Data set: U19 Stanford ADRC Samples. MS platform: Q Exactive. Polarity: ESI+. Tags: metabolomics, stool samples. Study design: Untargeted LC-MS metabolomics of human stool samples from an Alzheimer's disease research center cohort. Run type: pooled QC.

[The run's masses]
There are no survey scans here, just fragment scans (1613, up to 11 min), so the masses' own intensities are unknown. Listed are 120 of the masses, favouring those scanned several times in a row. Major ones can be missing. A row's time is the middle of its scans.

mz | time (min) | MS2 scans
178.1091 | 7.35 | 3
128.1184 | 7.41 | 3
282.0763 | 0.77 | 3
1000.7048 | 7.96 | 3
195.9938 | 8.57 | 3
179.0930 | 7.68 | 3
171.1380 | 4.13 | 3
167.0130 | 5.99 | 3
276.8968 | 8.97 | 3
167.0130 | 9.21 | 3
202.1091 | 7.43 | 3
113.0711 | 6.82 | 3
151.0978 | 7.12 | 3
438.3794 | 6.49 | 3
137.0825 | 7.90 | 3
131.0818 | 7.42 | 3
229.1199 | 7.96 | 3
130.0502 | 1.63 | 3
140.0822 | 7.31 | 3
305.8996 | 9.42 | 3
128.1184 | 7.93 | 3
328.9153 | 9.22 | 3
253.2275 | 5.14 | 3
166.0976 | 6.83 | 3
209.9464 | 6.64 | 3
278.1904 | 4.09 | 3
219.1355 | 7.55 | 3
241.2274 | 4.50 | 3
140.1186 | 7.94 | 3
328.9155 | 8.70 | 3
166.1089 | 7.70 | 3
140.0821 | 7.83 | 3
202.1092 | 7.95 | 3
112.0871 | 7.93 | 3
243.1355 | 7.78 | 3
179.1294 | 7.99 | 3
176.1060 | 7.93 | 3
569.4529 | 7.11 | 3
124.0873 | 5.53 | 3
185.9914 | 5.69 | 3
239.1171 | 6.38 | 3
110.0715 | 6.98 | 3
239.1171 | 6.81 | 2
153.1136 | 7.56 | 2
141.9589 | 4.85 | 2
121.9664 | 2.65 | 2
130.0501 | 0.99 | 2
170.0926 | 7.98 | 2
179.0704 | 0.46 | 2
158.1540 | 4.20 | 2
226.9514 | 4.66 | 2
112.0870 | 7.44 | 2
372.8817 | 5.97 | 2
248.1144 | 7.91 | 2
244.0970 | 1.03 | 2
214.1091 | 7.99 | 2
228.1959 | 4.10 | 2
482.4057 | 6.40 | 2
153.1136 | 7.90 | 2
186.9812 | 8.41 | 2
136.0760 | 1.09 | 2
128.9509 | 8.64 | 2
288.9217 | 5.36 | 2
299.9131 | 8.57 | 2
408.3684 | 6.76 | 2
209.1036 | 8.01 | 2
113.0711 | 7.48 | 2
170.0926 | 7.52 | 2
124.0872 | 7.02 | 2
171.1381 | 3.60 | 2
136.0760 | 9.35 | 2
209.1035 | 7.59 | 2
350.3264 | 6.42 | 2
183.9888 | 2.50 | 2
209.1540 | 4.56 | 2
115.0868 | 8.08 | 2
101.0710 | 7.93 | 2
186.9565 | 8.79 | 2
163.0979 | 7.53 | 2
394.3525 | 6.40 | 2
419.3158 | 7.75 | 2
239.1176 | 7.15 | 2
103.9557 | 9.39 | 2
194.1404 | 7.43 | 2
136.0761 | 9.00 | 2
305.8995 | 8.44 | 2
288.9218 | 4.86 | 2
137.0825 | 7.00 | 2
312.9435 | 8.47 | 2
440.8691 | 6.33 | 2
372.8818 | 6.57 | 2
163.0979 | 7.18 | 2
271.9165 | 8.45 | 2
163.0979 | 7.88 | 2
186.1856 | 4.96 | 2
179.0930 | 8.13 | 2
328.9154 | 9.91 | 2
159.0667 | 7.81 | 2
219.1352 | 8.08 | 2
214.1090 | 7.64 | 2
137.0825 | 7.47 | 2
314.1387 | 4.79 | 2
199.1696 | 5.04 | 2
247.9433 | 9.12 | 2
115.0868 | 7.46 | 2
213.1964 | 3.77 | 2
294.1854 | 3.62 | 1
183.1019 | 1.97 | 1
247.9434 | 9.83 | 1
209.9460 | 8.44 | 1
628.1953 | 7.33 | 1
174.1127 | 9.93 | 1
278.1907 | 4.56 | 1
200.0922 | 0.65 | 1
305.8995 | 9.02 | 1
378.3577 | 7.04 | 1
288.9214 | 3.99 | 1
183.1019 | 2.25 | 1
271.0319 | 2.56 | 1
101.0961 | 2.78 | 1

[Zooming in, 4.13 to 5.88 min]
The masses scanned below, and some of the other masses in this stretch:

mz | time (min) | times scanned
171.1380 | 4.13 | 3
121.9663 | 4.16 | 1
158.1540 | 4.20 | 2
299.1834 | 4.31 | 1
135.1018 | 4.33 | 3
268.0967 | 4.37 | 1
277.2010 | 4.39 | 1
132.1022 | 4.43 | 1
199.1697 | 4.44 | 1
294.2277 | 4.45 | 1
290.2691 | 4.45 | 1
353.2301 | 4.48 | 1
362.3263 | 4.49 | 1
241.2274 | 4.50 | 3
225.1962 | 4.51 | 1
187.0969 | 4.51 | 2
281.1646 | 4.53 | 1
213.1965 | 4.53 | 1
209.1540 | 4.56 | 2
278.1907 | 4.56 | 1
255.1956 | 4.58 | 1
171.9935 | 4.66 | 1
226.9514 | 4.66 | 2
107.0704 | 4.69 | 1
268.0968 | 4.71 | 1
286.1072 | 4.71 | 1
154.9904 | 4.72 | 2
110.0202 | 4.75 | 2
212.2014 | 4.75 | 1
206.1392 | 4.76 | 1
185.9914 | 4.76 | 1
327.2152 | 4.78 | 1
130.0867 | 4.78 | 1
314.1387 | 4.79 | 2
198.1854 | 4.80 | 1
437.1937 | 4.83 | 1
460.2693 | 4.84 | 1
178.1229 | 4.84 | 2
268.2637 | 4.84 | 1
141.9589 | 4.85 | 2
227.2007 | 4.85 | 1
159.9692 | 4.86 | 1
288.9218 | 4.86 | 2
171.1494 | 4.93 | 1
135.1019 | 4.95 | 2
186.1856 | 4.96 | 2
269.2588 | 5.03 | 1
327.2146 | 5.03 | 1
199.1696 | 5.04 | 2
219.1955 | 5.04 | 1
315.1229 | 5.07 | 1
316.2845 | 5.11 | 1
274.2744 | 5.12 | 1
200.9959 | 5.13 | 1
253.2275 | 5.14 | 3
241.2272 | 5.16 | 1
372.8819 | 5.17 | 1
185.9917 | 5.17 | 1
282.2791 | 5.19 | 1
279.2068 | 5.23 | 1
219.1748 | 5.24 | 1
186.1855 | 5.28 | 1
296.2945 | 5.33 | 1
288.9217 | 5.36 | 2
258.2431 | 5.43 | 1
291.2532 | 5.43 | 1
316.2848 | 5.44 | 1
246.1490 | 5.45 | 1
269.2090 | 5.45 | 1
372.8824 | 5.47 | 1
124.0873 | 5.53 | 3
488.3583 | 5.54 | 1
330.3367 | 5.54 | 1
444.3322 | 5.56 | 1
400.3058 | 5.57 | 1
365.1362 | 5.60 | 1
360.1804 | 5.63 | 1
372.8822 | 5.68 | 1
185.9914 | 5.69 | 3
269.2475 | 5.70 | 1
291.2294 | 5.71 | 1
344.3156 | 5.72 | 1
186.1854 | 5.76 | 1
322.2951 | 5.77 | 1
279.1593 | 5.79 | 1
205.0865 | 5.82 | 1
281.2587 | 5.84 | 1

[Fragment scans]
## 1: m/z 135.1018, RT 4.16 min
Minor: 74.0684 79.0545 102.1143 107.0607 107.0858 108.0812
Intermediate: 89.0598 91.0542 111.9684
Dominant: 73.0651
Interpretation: [M+H]+ of C6H14O3, probably 2-(2-Ethoxyethoxy)ethanol, CCOCCOCCO. Confidence 0.78. Likely class: Organooxygen compounds. This scan alone may not settle the call.
Candidates for C6H14O3 [M+H]+, with the chance of each: 2-(2-Ethoxyethoxy)ethanol, CCOCCOCCO, p=0.78 | something else, p=0.22
Fragment ions: 89.0598 = C4H9O2+ | 73.0651 = C4H9O+ from *CCOCC

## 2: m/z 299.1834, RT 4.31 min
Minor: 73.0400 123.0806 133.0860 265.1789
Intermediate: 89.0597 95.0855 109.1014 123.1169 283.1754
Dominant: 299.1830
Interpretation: Likely formula C14H28O5 ([M+Na]+, ion C14H28NaO5+). Another ion of the same compound would help confirm this. Confidence 0.73.
Fragment ions: 299.1830 = precursor | 133.0860 = C6H13O3+ | 123.1169 = C9H15+ | 123.0806 = C8H11O+ | 109.1014 = C8H13+ | 95.0855 = C7H11+ | 89.0597 = C4H9O2+

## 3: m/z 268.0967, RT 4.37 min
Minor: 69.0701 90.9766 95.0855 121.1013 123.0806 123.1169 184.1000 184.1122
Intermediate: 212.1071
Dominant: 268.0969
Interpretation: Tentative composition C16H14NO3+.

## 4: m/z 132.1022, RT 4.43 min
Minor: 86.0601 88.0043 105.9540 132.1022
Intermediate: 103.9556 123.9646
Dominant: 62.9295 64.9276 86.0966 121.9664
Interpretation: Likely formula C6H13NO2 ([M+H]+, ion C6H14NO2+). Some main peaks are unassigned, so the spectrum may be mixed.

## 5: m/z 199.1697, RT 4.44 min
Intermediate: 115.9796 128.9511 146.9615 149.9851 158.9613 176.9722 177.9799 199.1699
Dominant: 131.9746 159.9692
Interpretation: Ion formula C12H23O2+; adduct and structure open. May be an in-source fragment. Some main peaks are unassigned, so the spectrum may be mixed.

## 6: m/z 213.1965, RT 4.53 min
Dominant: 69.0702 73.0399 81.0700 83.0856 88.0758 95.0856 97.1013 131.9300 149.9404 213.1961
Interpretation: Likely formula C12H24N2O ([M+H]+, ion C12H25N2O+). This scan alone may not settle the call. Confidence 0.87.
Fragment ions: 213.1961 = precursor | 97.1013 = C7H13+ | 95.0856 = C7H11+ | 88.0758 = C4H10NO+ | 83.0856 = C6H11+ | 81.0700 = C6H9+ | 73.0399 = C2H5N2O+ | 69.0702 = C5H9+

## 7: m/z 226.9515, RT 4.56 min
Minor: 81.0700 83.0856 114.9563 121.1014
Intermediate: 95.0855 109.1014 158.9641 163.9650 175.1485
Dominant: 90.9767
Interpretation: Reads as salt cluster ion. Confidence 0.95.

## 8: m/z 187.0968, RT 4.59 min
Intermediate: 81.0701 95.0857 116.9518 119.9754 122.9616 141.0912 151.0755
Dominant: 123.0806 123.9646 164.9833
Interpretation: Likely formula C9H14O4 ([M+H]+, ion C9H15O4+). Some main peaks are unassigned, so the spectrum may be mixed.

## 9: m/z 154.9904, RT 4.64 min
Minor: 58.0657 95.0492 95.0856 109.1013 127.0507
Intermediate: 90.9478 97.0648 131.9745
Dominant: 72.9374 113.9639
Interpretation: Likely iron adduct ion: FeC4H7N2O+. Confidence 0.96.

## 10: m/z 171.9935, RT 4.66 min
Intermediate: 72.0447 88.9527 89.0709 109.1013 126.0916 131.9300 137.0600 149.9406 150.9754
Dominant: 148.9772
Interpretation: No formula scored well. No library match.

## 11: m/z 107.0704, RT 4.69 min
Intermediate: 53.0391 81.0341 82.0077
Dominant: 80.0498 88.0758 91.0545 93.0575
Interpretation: Tentative composition C4H11O3+. Some main peaks are unassigned, so the spectrum may be mixed.

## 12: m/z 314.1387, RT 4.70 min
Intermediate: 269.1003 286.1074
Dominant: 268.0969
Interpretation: [M+H]+ of C18H19NO4, probably Coumarin 314, CCOC(=O)c1cc2cc3c4c(c2oc1=O)CCCN4CCC3. Confidence 0.88. Likely class: Coumarins and derivatives.
Candidates for C18H19NO4 [M+H]+, with the chance of each: Coumarin 314, CCOC(=O)c1cc2cc3c4c(c2oc1=O)CCCN4CCC3, p=0.88 | something else, p=0.12
Fragment ions: 286.1074 = C16H16NO4+ | 268.0969 = C16H14NO3+

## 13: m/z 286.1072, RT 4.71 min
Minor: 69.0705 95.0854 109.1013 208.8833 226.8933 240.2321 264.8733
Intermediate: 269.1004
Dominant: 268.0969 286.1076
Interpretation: [M+H]+ of C16H15NO4, probably Coumarin 343, O=C(O)c1cc2cc3c4c(c2oc1=O)CCCN4CCC3. Confidence 0.72. Likely class: Coumarins and derivatives.
Candidates for C16H15NO4 [M+H]+, with the chance of each: Coumarin 343, O=C(O)c1cc2cc3c4c(c2oc1=O)CCCN4CCC3, p=0.72 | something else, p=0.28
Fragment ions: 286.1076 = precursor | 268.0969 = C16H14NO3+

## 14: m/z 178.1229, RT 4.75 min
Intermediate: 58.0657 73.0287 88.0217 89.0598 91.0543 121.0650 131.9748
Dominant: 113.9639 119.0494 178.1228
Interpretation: Tentative composition C11H16NO+.

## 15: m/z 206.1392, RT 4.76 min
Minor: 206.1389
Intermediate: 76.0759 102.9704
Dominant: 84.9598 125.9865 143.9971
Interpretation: Ion formula C9H20NO4+; adduct and structure open. Some main peaks are unassigned, so the spectrum may be mixed.

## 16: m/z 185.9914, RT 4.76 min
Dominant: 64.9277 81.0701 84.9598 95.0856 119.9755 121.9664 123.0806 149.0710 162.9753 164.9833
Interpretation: Reads as inorganic or metal-containing ion. Confidence 0.80.

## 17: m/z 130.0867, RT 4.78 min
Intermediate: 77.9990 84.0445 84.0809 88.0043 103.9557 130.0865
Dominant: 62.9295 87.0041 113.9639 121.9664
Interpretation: Likely formula C6H11NO2 ([M+H]+, ion C6H12NO2+). Some main peaks are unassigned, so the spectrum may be mixed.

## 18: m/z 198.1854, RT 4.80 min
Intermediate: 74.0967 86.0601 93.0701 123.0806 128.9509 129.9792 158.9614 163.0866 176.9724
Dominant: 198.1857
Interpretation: Tentative composition C12H24NO+. This scan alone may not settle the call.

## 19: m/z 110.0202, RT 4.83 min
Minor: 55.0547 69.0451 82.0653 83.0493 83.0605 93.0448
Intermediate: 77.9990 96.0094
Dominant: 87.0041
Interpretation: Reads as inorganic or metal-containing ion. This scan alone may not settle the call. Confidence 0.89.

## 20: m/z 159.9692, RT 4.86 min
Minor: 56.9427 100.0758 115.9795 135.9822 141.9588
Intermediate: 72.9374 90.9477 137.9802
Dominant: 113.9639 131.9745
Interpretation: Reads as inorganic or metal-containing ion. Confidence 0.80.

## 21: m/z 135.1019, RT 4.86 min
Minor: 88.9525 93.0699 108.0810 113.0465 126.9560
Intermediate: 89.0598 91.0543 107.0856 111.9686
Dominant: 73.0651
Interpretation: [M+H]+ of C6H14O3, probably 2-(2-Ethoxyethoxy)ethanol, CCOCCOCCO. Confidence 0.76. Likely class: Organooxygen compounds. This scan alone may not settle the call.
Candidates for C6H14O3 [M+H]+, with the chance of each: 2-(2-Ethoxyethoxy)ethanol, CCOCCOCCO, p=0.76 | something else, p=0.24
Fragment ions: 89.0598 = C4H9O2+ | 73.0651 = C4H9O+ from *CCOCC

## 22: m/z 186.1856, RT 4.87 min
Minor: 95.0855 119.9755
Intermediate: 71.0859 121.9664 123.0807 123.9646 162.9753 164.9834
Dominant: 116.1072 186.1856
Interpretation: Likely formula C11H23NO ([M+H]+, ion C11H24NO+). Confidence 0.93.
Candidates for C11H23NO [M+H]+, with the chance of each: 4-methyl-N-(2-methylbutyl)pentanamide, CCC(C)CNC(=O)CCC(C)C, p=0.12 | CCC(C)CNC(=O)C(C)C(C)C (in silico), p=0.07 | something else, p=0.81
Fragment ions: 186.1856 = precursor | 116.1072 = C6H14NO+ | 95.0855 = C7H11+ | 71.0859 = C5H11+

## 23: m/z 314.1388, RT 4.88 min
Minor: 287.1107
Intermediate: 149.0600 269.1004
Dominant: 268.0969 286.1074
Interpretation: Best structure, with high confidence: Coumarin 314, CCOC(=O)c1cc2cc3c4c(c2oc1=O)CCCN4CCC3 (C18H19NO4, [M+H]+). Confidence 0.95. Likely class: Coumarins and derivatives.
Candidates for C18H19NO4 [M+H]+, with the chance of each: Coumarin 314, CCOC(=O)c1cc2cc3c4c(c2oc1=O)CCCN4CCC3, p=0.95 | something else, p=0.05
Fragment ions: 286.1074 = C16H16NO4+ | 268.0969 = C16H14NO3+ | 149.0600 = C9H9O2+

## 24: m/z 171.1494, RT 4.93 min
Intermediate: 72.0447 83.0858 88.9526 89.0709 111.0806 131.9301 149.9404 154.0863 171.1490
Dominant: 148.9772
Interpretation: Ion formula C9H19N2O+; adduct and structure open. This scan alone may not settle the call. Some main peaks are unassigned, so the spectrum may be mixed.

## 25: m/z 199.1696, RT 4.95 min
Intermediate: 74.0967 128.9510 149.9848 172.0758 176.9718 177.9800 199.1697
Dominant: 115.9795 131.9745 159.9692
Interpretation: Tentative composition C12H23O2+. This spectrum alone may not be enough to confirm it. Some main peaks are unassigned, so the spectrum may be mixed.

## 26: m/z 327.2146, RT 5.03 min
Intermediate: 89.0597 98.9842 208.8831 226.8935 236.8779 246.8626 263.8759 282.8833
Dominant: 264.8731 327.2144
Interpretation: Ion formula C16H32NaO5+; adduct and structure open. Another ion of the same compound would help confirm this. Some main peaks are unassigned, so the spectrum may be mixed.

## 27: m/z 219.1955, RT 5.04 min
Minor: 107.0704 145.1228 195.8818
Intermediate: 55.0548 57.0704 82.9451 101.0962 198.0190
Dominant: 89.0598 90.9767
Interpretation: Tentative composition C12H27O3+.

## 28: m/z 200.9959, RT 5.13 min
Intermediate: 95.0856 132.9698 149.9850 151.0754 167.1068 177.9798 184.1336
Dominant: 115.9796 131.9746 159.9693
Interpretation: Reads as inorganic or metal-containing ion. Confidence 0.80.

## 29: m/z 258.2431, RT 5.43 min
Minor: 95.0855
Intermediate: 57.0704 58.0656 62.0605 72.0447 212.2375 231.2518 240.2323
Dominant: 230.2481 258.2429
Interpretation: Likely formula C15H31NO2 ([M+H]+, ion C15H32NO2+). Confidence 0.92. Likely class: Carboxylic acids and derivatives.
Candidates for C15H31NO2 [M+H]+, with the chance of each: CCCCCCCCCCCCN(C=O)CCO (in silico), p=0.20 | something else, p=0.80
Fragment ions: 258.2429 = precursor | 240.2323 = C15H30NO+ | 230.2481 = C14H32NO+ | 212.2375 = C14H30N+ | 95.0855 = C7H11+ | 72.0447 = C3H6NO+ | 62.0605 = C2H8NO+ | 58.0656 = C3H8N+ | 57.0704 = C4H9+

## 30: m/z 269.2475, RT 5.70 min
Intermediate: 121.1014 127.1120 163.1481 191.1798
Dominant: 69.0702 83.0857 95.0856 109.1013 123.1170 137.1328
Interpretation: Likely formula C17H32O2 ([M+H]+, ion C17H33O2+). Confidence 0.86.
Candidates for C17H32O2 [M+H]+, with the chance of each: CC(O)CC1C(C)(O)CCC2C(C)(C)CCCC21C, p=0.16 | something else, p=0.84
Fragment ions: 191.1798 = C14H23+ | 137.1328 = C10H17+ | 127.1120 = C8H15O+ | 123.1170 = C9H15+ | 121.1014 = C9H13+ | 109.1013 = C8H13+ | 95.0856 = C7H11+ | 83.0857 = C6H11+ | 69.0702 = C5H9+

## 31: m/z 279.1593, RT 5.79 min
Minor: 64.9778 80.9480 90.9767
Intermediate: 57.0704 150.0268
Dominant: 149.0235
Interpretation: Candidate ion formulas, none certain: C16H23O4+ 0.74. Top candidate: [M+H]+ of C16H22O4. Assuming C16H23O4+: assigned ions: 149.0235 C8H5O3+, 57.0704 C4H9+. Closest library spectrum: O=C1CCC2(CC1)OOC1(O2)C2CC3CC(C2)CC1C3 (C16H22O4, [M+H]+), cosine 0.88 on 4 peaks; too weak to name it.

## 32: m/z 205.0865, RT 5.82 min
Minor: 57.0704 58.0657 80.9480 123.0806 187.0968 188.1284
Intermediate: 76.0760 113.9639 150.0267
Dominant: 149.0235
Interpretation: Ion formula C12H13O3+; adduct and structure open. Confidence 0.94.
Fragment ions: 149.0235 = C8H5O3+ | 123.0806 = C8H11O+ | 57.0704 = C4H9+

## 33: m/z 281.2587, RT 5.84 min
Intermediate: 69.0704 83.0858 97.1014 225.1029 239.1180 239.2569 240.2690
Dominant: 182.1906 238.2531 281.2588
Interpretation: Likely formula C17H32N2O ([M+H]+, ion C17H33N2O+). Confidence 0.78.
Fragment ions: 281.2588 = precursor | 238.2531 = C16H32N+ | 182.1906 = C12H24N+ | 97.1014 = C7H13+ | 83.0858 = C6H11+ | 69.0704 = C5H9+

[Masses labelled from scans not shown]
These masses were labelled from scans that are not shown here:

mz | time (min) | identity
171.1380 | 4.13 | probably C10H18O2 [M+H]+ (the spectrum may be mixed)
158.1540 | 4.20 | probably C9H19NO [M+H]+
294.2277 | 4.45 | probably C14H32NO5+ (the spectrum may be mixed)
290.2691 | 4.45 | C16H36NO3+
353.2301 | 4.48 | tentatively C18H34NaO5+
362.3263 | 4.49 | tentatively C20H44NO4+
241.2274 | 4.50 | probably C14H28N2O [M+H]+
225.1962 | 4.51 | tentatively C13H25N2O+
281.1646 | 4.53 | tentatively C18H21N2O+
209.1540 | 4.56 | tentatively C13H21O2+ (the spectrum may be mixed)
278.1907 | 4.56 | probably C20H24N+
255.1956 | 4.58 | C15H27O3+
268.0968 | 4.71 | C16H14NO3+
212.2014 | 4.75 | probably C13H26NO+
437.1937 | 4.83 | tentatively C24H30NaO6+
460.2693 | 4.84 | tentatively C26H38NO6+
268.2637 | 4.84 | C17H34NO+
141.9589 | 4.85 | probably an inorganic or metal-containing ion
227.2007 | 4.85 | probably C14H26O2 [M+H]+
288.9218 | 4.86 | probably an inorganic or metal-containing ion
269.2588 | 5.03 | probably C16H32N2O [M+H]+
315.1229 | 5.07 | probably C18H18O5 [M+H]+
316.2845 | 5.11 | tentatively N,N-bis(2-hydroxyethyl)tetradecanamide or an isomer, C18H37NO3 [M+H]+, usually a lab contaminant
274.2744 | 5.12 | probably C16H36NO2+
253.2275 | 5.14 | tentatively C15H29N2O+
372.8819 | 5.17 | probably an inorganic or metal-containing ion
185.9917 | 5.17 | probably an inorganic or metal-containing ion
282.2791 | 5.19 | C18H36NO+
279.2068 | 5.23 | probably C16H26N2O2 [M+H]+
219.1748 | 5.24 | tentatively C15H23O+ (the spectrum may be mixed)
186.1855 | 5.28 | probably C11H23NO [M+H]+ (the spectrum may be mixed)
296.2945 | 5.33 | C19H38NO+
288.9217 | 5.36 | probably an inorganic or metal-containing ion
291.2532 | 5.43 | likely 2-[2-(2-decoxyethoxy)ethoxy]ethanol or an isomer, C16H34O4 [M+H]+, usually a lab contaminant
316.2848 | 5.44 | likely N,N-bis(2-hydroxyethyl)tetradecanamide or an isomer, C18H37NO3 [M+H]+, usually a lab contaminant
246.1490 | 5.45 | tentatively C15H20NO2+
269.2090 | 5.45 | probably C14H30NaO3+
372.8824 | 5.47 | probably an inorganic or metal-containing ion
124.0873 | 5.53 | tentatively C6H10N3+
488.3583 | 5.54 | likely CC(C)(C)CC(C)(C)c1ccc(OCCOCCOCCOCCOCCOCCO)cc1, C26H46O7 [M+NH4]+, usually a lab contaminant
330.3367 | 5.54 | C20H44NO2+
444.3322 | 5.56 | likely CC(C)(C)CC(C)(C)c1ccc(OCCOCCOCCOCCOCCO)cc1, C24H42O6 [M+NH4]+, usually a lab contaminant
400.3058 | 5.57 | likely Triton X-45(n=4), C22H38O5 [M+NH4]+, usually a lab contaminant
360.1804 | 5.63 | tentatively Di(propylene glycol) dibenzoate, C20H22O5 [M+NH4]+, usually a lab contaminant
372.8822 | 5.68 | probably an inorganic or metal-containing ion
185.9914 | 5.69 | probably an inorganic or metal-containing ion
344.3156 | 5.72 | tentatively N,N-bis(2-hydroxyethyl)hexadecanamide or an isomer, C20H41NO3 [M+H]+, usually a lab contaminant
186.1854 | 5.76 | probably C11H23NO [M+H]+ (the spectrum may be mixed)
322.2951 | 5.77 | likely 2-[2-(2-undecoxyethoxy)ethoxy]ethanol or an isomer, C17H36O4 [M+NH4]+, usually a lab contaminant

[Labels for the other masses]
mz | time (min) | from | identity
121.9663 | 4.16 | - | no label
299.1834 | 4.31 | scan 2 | probably C14H28O5 [M+Na]+
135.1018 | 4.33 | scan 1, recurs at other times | likely 2-(2-Ethoxyethoxy)ethanol, C6H14O3 [M+H]+, usually a lab contaminant (perhaps background, or a peak's tail)
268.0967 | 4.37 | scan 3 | tentatively C16H14NO3+
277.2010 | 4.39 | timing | probably [M+H]+ of the molecule that gives 299.1834 (C14H28O5)
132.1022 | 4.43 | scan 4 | probably C6H13NO2 [M+H]+ (the spectrum may be mixed)
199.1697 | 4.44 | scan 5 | probably C12H23O2+ (the spectrum may be mixed)
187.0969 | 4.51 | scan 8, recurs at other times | probably C9H14O4 [M+H]+ (the spectrum may be mixed) (perhaps background, or a peak's tail)
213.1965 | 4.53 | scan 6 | probably C12H24N2O [M+H]+
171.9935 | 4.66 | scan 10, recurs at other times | no label (perhaps background, or a peak's tail)
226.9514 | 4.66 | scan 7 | probably a salt cluster ion
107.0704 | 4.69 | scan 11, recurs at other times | tentatively C4H11O3+ (the spectrum may be mixed) (perhaps background, or a peak's tail)
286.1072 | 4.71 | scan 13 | likely Coumarin 343, C16H15NO4 [M+H]+, usually a lab contaminant
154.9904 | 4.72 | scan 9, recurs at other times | probably an iron adduct ion (perhaps background, or a peak's tail)
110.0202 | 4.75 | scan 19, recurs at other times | probably an inorganic or metal-containing ion (perhaps background, or a peak's tail)
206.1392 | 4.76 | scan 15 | probably C9H20NO4+ (the spectrum may be mixed)
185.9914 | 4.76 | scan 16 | probably an inorganic or metal-containing ion
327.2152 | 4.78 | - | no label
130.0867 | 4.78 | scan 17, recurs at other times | probably C6H11NO2 [M+H]+ (the spectrum may be mixed) (perhaps background, or a peak's tail)
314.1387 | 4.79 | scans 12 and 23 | likely Coumarin 314, C18H19NO4 [M+H]+, usually a lab contaminant
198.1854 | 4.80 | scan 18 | tentatively C12H24NO+
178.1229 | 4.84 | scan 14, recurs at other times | tentatively C11H16NO+ (perhaps background, or a peak's tail)
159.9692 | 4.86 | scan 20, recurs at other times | probably an inorganic or metal-containing ion (perhaps background, or a peak's tail)
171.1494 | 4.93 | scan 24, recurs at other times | probably C9H19N2O+ (the spectrum may be mixed) (perhaps background, or a peak's tail)
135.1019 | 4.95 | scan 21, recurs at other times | likely 2-(2-Ethoxyethoxy)ethanol, C6H14O3 [M+H]+, usually a lab contaminant (perhaps background, or a peak's tail)
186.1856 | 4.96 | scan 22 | probably C11H23NO [M+H]+
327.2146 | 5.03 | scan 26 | probably C16H32NaO5+ (the spectrum may be mixed)
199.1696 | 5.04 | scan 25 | tentatively C12H23O2+ (the spectrum may be mixed)
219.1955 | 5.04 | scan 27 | tentatively C12H27O3+
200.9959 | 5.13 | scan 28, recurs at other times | probably an inorganic or metal-containing ion (perhaps background, or a peak's tail)
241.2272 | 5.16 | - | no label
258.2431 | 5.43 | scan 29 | probably C15H31NO2 [M+H]+
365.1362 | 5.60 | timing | probably [M+Na]+ of the molecule that gives 360.1804 (tentatively Di(propylene glycol) dibenzoate), usually a lab contaminant
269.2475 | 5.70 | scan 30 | probably C17H32O2 [M+H]+
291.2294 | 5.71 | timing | probably [M+Na]+ of the molecule that gives 269.2475 (C17H32O2)
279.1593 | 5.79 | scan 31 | no label
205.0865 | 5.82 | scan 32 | C12H13O3+
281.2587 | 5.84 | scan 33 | probably C17H32N2O [M+H]+

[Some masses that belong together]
- At 4.31 min, 2 masses probably come from one molecule, C14H28O5: 299.1834 [M+Na]+ and 277.2010 [M+H]+.
- At 5.63 min, 2 masses probably come from one molecule, tentatively Di(propylene glycol) dibenzoate (C20H22O5), usually a lab contaminant: 360.1804 [M+NH4]+ and 365.1362 [M+Na]+.
- At 5.70 min, 2 masses probably come from one molecule, C17H32O2: 269.2475 [M+H]+ and 291.2294 [M+Na]+.